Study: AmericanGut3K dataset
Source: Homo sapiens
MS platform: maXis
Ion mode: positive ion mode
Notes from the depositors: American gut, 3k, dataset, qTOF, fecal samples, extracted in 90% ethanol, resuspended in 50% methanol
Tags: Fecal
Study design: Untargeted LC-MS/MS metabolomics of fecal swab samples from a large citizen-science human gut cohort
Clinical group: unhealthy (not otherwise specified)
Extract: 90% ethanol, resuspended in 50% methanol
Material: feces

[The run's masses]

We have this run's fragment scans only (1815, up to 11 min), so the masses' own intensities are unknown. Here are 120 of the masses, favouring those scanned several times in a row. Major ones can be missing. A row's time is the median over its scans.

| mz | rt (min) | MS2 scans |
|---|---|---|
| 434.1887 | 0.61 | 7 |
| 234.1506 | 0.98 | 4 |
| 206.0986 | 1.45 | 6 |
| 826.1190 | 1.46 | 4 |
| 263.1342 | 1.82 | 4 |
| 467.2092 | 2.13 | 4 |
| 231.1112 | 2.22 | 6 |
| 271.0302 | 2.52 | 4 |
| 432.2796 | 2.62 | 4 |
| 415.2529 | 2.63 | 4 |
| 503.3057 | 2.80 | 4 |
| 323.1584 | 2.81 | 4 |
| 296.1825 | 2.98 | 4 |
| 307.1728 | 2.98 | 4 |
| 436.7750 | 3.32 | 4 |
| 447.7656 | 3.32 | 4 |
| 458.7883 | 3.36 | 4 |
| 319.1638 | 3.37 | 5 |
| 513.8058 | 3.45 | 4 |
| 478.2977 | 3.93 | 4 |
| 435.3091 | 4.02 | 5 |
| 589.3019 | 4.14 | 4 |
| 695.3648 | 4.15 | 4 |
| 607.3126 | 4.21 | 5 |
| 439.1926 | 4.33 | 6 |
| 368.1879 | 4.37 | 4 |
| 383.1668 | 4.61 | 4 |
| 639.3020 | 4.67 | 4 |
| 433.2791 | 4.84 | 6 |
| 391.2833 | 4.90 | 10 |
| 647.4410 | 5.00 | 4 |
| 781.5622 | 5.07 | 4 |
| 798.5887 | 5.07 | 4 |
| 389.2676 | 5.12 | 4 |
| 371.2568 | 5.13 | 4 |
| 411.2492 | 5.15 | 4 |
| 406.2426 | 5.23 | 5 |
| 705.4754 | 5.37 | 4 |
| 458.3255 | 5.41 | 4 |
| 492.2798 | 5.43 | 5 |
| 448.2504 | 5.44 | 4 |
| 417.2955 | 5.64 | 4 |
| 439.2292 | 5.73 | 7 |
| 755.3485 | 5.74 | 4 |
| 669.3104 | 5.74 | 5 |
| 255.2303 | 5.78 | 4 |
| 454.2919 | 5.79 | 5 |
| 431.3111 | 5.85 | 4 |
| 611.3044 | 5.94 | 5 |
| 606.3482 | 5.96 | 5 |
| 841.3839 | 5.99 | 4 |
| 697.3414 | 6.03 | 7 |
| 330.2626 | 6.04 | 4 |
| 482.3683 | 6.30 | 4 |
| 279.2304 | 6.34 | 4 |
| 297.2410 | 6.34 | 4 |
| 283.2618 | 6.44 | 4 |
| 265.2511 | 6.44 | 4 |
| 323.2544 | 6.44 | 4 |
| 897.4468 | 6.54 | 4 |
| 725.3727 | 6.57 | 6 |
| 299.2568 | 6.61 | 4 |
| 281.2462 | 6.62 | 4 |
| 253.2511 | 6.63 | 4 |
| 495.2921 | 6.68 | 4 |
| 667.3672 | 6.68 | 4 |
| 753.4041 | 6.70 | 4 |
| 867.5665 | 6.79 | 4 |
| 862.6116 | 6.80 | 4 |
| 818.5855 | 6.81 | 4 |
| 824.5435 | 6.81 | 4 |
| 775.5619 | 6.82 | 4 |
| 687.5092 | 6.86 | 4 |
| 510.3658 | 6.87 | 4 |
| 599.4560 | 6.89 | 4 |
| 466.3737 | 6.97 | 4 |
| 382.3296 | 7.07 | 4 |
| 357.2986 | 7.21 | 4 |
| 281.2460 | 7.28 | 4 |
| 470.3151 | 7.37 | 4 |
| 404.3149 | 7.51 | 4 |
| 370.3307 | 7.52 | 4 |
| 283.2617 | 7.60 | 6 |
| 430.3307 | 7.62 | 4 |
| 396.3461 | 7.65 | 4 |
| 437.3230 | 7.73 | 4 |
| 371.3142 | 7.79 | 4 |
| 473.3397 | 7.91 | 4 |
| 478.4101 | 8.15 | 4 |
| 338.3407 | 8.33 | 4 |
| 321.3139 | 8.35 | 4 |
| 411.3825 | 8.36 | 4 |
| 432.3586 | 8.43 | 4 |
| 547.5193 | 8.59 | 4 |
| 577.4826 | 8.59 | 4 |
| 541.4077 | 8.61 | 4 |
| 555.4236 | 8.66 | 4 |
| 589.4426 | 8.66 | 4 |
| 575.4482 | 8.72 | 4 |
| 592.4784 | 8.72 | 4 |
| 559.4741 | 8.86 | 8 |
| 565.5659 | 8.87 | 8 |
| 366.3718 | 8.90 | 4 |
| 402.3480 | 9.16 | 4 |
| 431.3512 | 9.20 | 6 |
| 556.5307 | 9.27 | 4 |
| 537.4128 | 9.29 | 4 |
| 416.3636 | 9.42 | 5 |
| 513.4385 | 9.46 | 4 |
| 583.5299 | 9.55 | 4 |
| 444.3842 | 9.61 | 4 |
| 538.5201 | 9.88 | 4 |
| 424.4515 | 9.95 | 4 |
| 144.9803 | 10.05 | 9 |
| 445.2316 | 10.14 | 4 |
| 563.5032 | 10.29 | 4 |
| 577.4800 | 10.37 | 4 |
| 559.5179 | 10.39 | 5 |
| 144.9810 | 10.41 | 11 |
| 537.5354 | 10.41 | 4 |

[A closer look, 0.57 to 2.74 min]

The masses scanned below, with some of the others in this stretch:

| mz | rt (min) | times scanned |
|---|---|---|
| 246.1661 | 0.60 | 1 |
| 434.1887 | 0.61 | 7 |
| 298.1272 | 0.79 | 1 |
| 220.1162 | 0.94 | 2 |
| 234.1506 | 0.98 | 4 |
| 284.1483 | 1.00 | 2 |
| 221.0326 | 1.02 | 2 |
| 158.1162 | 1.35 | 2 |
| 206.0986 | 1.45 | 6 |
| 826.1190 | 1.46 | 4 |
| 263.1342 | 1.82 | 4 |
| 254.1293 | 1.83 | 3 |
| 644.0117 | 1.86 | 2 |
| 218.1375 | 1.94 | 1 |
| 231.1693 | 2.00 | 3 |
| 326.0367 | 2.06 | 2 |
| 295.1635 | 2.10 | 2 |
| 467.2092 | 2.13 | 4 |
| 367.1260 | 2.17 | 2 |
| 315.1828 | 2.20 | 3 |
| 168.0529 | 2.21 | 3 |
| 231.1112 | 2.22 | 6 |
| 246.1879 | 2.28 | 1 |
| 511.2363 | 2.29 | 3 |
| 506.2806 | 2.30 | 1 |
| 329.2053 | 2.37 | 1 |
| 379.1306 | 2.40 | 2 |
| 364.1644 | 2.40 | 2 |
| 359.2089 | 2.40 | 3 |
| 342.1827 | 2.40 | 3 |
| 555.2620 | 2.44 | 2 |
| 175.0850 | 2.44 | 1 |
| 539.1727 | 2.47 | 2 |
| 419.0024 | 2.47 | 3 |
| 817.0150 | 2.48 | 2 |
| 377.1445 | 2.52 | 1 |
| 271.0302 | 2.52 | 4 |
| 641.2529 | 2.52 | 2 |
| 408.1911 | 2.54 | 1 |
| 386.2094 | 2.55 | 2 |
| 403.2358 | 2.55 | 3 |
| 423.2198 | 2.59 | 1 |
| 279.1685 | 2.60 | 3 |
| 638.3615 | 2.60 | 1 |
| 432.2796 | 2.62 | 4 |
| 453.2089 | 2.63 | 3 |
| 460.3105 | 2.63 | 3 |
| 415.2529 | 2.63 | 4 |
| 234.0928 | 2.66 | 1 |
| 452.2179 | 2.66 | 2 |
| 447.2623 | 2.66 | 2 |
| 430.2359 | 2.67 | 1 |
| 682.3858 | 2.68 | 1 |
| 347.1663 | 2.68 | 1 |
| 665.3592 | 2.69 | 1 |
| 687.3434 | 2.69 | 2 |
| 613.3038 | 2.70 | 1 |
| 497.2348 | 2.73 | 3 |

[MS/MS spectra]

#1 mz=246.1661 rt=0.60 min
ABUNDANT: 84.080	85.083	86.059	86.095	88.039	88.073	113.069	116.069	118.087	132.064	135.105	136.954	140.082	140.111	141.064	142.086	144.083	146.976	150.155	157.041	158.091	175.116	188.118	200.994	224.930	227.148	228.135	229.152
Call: Small ions: 116.069 C5H10NO2+, 88.073 C4H10NO+, 86.095 C5H12N+, 86.059 C4H8NO+. Commonly read as 86.095 (leucine or isoleucine immonium), though other structures fit.

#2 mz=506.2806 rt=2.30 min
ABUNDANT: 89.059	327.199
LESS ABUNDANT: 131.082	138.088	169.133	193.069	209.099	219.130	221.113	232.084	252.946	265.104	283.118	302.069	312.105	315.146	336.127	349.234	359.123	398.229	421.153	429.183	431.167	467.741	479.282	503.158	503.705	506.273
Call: Ion C20H44NO13+, likely [M+NH4]+ of C20H40O13; structure open. This scan alone may not settle the call. (p = 0.79).
Assigned peaks: 89.059 C4H9O2+ | 193.069 C7H13O6+ | 209.099 C8H17O6+ | 221.113 C13H17O3+ | 265.104 C14H17O5+ | 327.199 C14H31O8+ | 506.273 precursor
Possible structures for C20H40O13 [M+NH4]+ (probability): OCCOCCOCCOCCOCCOCCOCCOC1OC(CO)C(O)C(O)C1O (in silico), p=14% | not listed, p=86%

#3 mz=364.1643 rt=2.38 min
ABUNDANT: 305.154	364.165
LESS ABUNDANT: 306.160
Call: Ion formula C21H22N3O3+; adduct and structure open. This scan alone may not settle the call.

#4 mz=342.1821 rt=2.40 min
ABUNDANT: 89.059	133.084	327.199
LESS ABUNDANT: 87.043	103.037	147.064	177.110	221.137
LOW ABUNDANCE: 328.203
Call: Probably not a sample metabolite as such: magnesium adduct ion, MgC18H28N3S+. (p = 0.64)

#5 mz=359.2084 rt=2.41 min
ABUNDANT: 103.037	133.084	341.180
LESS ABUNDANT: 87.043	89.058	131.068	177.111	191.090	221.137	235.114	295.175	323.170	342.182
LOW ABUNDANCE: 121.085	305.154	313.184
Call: Probably not a sample metabolite as such: magnesium adduct ion, MgC17H35O4S+. (p = 0.81)

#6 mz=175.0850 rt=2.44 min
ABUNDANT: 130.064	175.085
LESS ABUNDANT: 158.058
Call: Ion C10H11N2O+, likely [M+H]+ of C10H10N2O; structure open. This scan alone may not settle the call. (p = 0.70).
Assigned peaks: 130.064 C9H8N+ | 158.058 C10H8NO+ | 175.085 precursor
Possible structures for C10H10N2O [M+H]+ (probability): indole-3-acetamide, NC(=O)Cc1c[nH]c2ccccc12, p=24% | N-(1H-indol-3-ylmethyl)formamide, O=CNCc1c[nH]c2ccccc12, p=6% | not listed, p=70%

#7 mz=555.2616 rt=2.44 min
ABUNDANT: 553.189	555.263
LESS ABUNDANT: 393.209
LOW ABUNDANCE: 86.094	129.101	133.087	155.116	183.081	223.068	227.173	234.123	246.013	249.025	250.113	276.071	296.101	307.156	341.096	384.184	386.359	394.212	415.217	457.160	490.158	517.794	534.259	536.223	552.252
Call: Neutral losses: C6H10O5 to 393.209. Small ions: 86.094 C5H12N+.

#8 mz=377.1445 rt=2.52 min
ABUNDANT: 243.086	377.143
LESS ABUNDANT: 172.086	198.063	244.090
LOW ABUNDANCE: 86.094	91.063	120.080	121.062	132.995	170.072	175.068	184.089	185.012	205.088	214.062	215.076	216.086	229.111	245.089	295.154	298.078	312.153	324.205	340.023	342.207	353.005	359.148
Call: [M+H]+ of C17H20N4O6; best candidate, uncertain: Riboflavin, Cc1cc2nc3c(=O)[nH]c(=O)nc-3n(CC(O)C(O)C(O)CO)c2cc1C. (p = 0.69).
Assigned peaks: 120.080 C8H10N+ | 175.068 C6H11N2O4+ | 198.063 C11H8N3O+ | 215.076 C7H11N4O4+ | 216.086 C9H14NO5+ | 298.078 C15H12N3O4+ | 377.143 precursor
Possible structures for C17H20N4O6 [M+H]+ (probability): Riboflavin, Cc1cc2nc3c(=O)[nH]c(=O)nc-3n(CC(O)C(O)C(O)CO)c2cc1C, p=69% | Cc1cc2nc(-c3nnco3)c(=O)n(CC(O)C(O)C(O)CO)c2cc1C, p=10% | Cc1cc2nc3[nH]c(=O)n(CC(O)C(O)C(O)CO)c(=O)c3nc2cc1C, p=8% | Cc1cccc2c1nc1c(=O)n(C)c(=O)nc-1n2CC(O)C(O)C(O)CO, p=6% | not listed, p=7%

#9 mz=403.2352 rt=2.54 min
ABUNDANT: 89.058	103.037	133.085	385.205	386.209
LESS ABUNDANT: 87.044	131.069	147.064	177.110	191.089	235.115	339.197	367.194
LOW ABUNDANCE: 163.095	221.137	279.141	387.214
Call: Probably not a sample metabolite as such: magnesium adduct ion, MgC14H36N4O6Na+. (p = 0.73)

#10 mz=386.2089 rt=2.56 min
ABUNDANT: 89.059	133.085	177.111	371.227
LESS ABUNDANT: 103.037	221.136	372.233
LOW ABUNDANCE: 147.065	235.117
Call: Probably not a sample metabolite as such: magnesium adduct ion, MgC13H34N2O9+. (p = 0.74)

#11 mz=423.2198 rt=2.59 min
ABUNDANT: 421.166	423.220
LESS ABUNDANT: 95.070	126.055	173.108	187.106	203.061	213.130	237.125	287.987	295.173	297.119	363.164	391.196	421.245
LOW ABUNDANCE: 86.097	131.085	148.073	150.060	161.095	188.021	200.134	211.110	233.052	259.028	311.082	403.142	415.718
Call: Ion formula probably C26H32ClN2O+. This scan alone may not settle the call.

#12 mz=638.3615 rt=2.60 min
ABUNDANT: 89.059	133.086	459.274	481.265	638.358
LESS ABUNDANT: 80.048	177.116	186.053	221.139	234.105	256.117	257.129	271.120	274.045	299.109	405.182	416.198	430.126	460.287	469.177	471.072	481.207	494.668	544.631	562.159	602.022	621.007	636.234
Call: Ion formula C26H56NO16+; adduct and structure open. This scan alone may not settle the call. (p = 0.93).
Assigned peaks: 89.059 C4H9O2+ | 133.086 C6H13O3+ | 186.053 C11H8NO2+ | 256.117 C12H18NO5+ | 257.129 C20H17+ | 299.109 C14H19O7+ | 459.274 C20H43O11+ | 460.287 C23H42NO8+ | 481.207 C17H37O15+ | 638.358 precursor

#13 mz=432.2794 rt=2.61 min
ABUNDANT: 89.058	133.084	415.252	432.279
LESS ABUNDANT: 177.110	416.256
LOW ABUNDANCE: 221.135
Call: [M+NH4]+ of C18H38O10, probably Nonaethylene glycol, OCCOCCOCCOCCOCCOCCOCCOCCOCCO. (p = 0.87).
Assigned peaks: 89.058 C4H9O2+ from *CCOCCO | 133.084 C6H13O3+ from *CCOCCOCCO | 177.110 C8H17O4+ from *CCOCCOCCOCCO | 221.135 C10H21O5+ from *CCOCCOCCOCCOCCO | 415.252 C18H39O10+ | 432.279 precursor
Possible structures for C18H38O10 [M+NH4]+ (probability): Nonaethylene glycol, OCCOCCOCCOCCOCCOCCOCCOCCOCCO, p=87% | not listed, p=13%

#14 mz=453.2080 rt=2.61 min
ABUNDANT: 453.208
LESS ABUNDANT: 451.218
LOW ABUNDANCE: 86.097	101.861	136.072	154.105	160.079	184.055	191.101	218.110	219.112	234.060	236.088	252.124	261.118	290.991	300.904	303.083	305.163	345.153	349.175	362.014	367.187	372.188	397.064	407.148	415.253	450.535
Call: Comes out with scan 13, and the two masses fit one molecule, C18H38O10, as [M+NH4]+ there and [M+K]+ here. Going by this scan only: Ion formula probably C24H31F2O6+. This scan alone may not settle the call.

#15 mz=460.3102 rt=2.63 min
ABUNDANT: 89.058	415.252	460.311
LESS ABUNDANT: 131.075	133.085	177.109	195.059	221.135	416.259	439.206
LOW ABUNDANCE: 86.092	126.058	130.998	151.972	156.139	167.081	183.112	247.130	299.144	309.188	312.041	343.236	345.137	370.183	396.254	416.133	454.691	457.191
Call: Ion C20H46NO10+, likely [M+NH4]+ of C20H42O10; structure open. (p = 0.83). Likely class: Organooxygen compounds. This scan alone may not settle the call.
Assigned peaks: 89.058 C4H9O2+ | 133.085 C6H13O3+ | 177.109 C8H17O4+ | 221.135 C10H21O5+ | 247.130 C15H19O3+ | 396.254 C18H38NO8+ | 415.252 C18H39O10+ | 460.311 precursor
Possible structures for C20H42O10 [M+NH4]+ (probability): PEG-10EO, CCOCCOCCOCCOCCOCCOCCOCCOCCOCCO, p=44% | not listed, p=56%

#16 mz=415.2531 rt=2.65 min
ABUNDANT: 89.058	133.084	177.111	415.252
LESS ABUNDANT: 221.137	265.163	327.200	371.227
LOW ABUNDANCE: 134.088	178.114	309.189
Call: Elutes with scan 13, and the two masses fit one molecule, C18H38O10, as [M+NH4]+ there and [M+H]+ here. [M+H]+ of Nonaethylene glycol (C18H38O10); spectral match. OCCOCCOCCOCCOCCOCCOCCOCCOCCO.
Assigned peaks: 89.058 C4H9O2+ from *CCOCCO | 133.084 C6H13O3+ from *CCOCCOCCO | 177.111 C8H17O4+ from *CCOCCOCCOCCO | 221.137 C10H21O5+ from *CCOCCOCCOCCOCCO | 265.163 C12H25O6+ from *CCOCCOCCOCCOCCOCCO | 309.189 C14H29O7+ from *CCOCCOCCOCCOCCOCCOCCO | 327.200 C14H31O8+ from *OCCOCCOCCOCCOCCOCCOCCO | 371.227 C16H35O9+ | 415.252 precursor

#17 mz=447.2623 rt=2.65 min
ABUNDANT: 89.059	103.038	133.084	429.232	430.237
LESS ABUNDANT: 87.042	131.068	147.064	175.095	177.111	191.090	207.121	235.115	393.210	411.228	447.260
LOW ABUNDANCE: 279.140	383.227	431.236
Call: Small ions: 89.059 C4H9O2+, 87.042 C4H7O2+. Commonly read as 89.059 (polyethylene glycol unit), though other structures fit.

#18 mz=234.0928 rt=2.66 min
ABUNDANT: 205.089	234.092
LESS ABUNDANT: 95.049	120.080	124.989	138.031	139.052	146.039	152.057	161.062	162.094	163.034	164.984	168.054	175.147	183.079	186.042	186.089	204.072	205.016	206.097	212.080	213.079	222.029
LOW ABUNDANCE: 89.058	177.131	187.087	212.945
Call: Neutral losses: CO to 206.097, CH4S to 186.089. Small ions: 89.058 C4H9O2+. Commonly read as 89.058 (polyethylene glycol unit), though other structures fit.

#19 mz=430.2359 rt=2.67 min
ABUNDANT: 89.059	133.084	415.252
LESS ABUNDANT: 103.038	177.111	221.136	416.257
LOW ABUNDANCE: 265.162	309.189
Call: Small ions: 103.038 C4H7O3+, 89.059 C4H9O2+. Commonly read as 89.059 (polyethylene glycol unit), though other structures fit.

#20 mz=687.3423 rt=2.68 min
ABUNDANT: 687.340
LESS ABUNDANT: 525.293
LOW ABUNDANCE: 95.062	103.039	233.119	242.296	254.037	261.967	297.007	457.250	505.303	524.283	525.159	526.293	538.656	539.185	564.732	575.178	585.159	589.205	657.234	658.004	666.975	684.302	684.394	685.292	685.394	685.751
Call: Ion formula probably C28H56NaO17+. This scan alone may not settle the call.

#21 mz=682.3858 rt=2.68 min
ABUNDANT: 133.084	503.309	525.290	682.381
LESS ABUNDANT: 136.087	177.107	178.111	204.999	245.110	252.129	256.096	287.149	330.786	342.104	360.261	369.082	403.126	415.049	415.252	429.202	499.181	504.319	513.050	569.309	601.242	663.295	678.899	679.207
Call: Ion formula C28H60NO17+; adduct and structure open. This scan alone may not settle the call.

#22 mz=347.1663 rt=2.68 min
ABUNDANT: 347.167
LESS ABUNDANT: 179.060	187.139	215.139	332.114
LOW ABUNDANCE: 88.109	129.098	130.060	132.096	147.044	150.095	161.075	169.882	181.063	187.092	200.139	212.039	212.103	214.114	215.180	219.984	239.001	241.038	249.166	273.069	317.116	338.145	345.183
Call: Ion formula C14H28NaO8+; adduct and structure open. Another ion of the same compound would help confirm this.

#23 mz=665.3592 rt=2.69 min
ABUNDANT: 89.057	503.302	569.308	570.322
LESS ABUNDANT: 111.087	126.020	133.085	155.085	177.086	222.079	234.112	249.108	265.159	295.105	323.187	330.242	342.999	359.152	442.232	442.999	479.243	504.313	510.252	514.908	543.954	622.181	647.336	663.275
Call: Ion C28H57O17+, likely [M+H]+ of C28H56O17; structure open. This scan alone may not settle the call. (p = 0.74).
Assigned peaks: 89.057 C4H9O2+ | 133.085 C6H13O3+ | 155.085 C12H11+ | 249.108 C14H17O4+ | 265.159 C12H25O6+ | 295.105 C22H15O+ | 359.152 C13H27O11+ | 503.302 C22H47O12+ | 569.308 C26H49O13+ | 647.336 C28H55O16+
Possible structures for C28H56O17 [M+H]+ (probability): OCCOCCOCCOCCOCCOCCOCCOCCOCCOCCOCCOC1OC(CO)C(O)C(O)C1O (in silico), p=16% | not listed, p=84%

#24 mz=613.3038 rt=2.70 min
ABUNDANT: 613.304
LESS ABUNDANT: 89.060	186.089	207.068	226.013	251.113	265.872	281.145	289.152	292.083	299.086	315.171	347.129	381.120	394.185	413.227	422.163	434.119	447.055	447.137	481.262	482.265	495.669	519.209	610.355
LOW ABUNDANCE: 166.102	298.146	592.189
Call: Ion formula probably C25H50NaO15+. Another ion of the same compound would help confirm this.

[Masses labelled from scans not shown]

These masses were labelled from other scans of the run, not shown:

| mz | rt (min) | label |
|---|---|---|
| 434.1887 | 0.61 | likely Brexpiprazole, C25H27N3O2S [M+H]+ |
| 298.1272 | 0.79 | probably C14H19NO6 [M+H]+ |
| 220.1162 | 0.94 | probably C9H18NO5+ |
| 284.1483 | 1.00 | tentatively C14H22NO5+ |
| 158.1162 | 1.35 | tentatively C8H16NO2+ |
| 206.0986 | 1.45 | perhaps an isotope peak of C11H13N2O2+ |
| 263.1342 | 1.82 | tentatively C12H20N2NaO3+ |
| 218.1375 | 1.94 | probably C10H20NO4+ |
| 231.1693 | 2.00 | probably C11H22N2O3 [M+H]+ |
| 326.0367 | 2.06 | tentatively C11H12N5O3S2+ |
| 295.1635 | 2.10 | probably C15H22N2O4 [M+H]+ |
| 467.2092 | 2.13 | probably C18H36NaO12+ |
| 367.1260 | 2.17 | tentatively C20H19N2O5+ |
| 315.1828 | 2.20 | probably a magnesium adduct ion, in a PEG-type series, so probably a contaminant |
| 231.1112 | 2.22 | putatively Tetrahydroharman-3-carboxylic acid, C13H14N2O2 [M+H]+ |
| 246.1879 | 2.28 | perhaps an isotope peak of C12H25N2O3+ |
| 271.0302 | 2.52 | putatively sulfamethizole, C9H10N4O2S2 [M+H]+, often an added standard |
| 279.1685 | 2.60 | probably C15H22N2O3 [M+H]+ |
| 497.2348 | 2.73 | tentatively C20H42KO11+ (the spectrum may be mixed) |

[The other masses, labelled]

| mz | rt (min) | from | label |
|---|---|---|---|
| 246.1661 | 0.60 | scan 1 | unknown |
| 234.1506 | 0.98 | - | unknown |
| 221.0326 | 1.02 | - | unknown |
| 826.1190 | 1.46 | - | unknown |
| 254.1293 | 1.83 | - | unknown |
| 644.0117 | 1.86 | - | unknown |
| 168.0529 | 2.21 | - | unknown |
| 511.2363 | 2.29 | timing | probably [M+Na]+ of the molecule that gives 506.2806 (C20H40O13) |
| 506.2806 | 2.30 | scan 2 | probably C20H40O13 [M+NH4]+ |
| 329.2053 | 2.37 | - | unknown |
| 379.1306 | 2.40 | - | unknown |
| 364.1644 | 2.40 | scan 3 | probably C21H22N3O3+ |
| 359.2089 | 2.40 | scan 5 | probably a magnesium adduct ion, in a PEG-type series, so probably a contaminant |
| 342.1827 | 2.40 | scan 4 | probably a magnesium adduct ion, in a PEG-type series, so probably a contaminant |
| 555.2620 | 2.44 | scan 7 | unknown |
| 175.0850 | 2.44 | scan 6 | probably C10H10N2O [M+H]+ |
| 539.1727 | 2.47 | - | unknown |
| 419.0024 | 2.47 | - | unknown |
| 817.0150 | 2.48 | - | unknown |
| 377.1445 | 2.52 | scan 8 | tentatively Riboflavin, C17H20N4O6 [M+H]+ |
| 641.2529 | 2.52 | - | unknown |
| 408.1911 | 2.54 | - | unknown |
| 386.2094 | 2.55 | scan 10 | probably a magnesium adduct ion, in a PEG-type series, so probably a contaminant |
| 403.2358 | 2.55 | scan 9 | probably a magnesium adduct ion, in a PEG-type series, so probably a contaminant |
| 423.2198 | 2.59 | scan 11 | tentatively C26H32ClN2O+ |
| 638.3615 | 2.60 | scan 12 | probably C26H56NO16+ |
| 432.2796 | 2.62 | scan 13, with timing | probably [M+NH4]+ of the molecule that gives 415.2529 (putatively Nonaethylene glycol), usually a lab contaminant |
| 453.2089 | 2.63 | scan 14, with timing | tentatively C24H31F2O6+, though it may just be [M+K]+ of the molecule that gives 415.2529 (putatively Nonaethylene glycol), usually a lab contaminant |
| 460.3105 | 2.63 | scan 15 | probably C20H42O10 [M+NH4]+ |
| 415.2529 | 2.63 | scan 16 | putatively Nonaethylene glycol, C18H38O10 [M+H]+, usually a lab contaminant |
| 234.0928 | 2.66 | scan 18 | unknown |
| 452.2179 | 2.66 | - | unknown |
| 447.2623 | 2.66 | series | likely a PEG-type polymer or detergent, in a series with steps of C2H4O |
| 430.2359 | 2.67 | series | likely a PEG-type polymer or detergent, in a series with steps of C2H4O |
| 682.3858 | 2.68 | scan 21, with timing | probably [M+NH4]+ of the molecule that gives 665.3592 (C28H56O17) |
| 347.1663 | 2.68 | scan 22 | probably C14H28NaO8+ |
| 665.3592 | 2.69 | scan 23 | probably C28H56O17 [M+H]+ |
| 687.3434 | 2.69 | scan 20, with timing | probably [M+Na]+ of the molecule that gives 665.3592 (C28H56O17) |
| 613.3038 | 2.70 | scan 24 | tentatively C25H50NaO15+ |

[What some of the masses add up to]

- At 2.30 min, 2 masses probably come from one molecule, C20H40O13: 506.2806 [M+NH4]+ and 511.2363 [M+Na]+.
- At 2.63 min, 2 masses probably come from one molecule, putatively Nonaethylene glycol (C18H38O10), usually a lab contaminant: 415.2529 [M+H]+ and 432.2796 [M+NH4]+.
- At 2.69 min, 3 masses probably come from one molecule, C28H56O17: 665.3592 [M+H]+, 687.3434 [M+Na]+ and 682.3858 [M+NH4]+.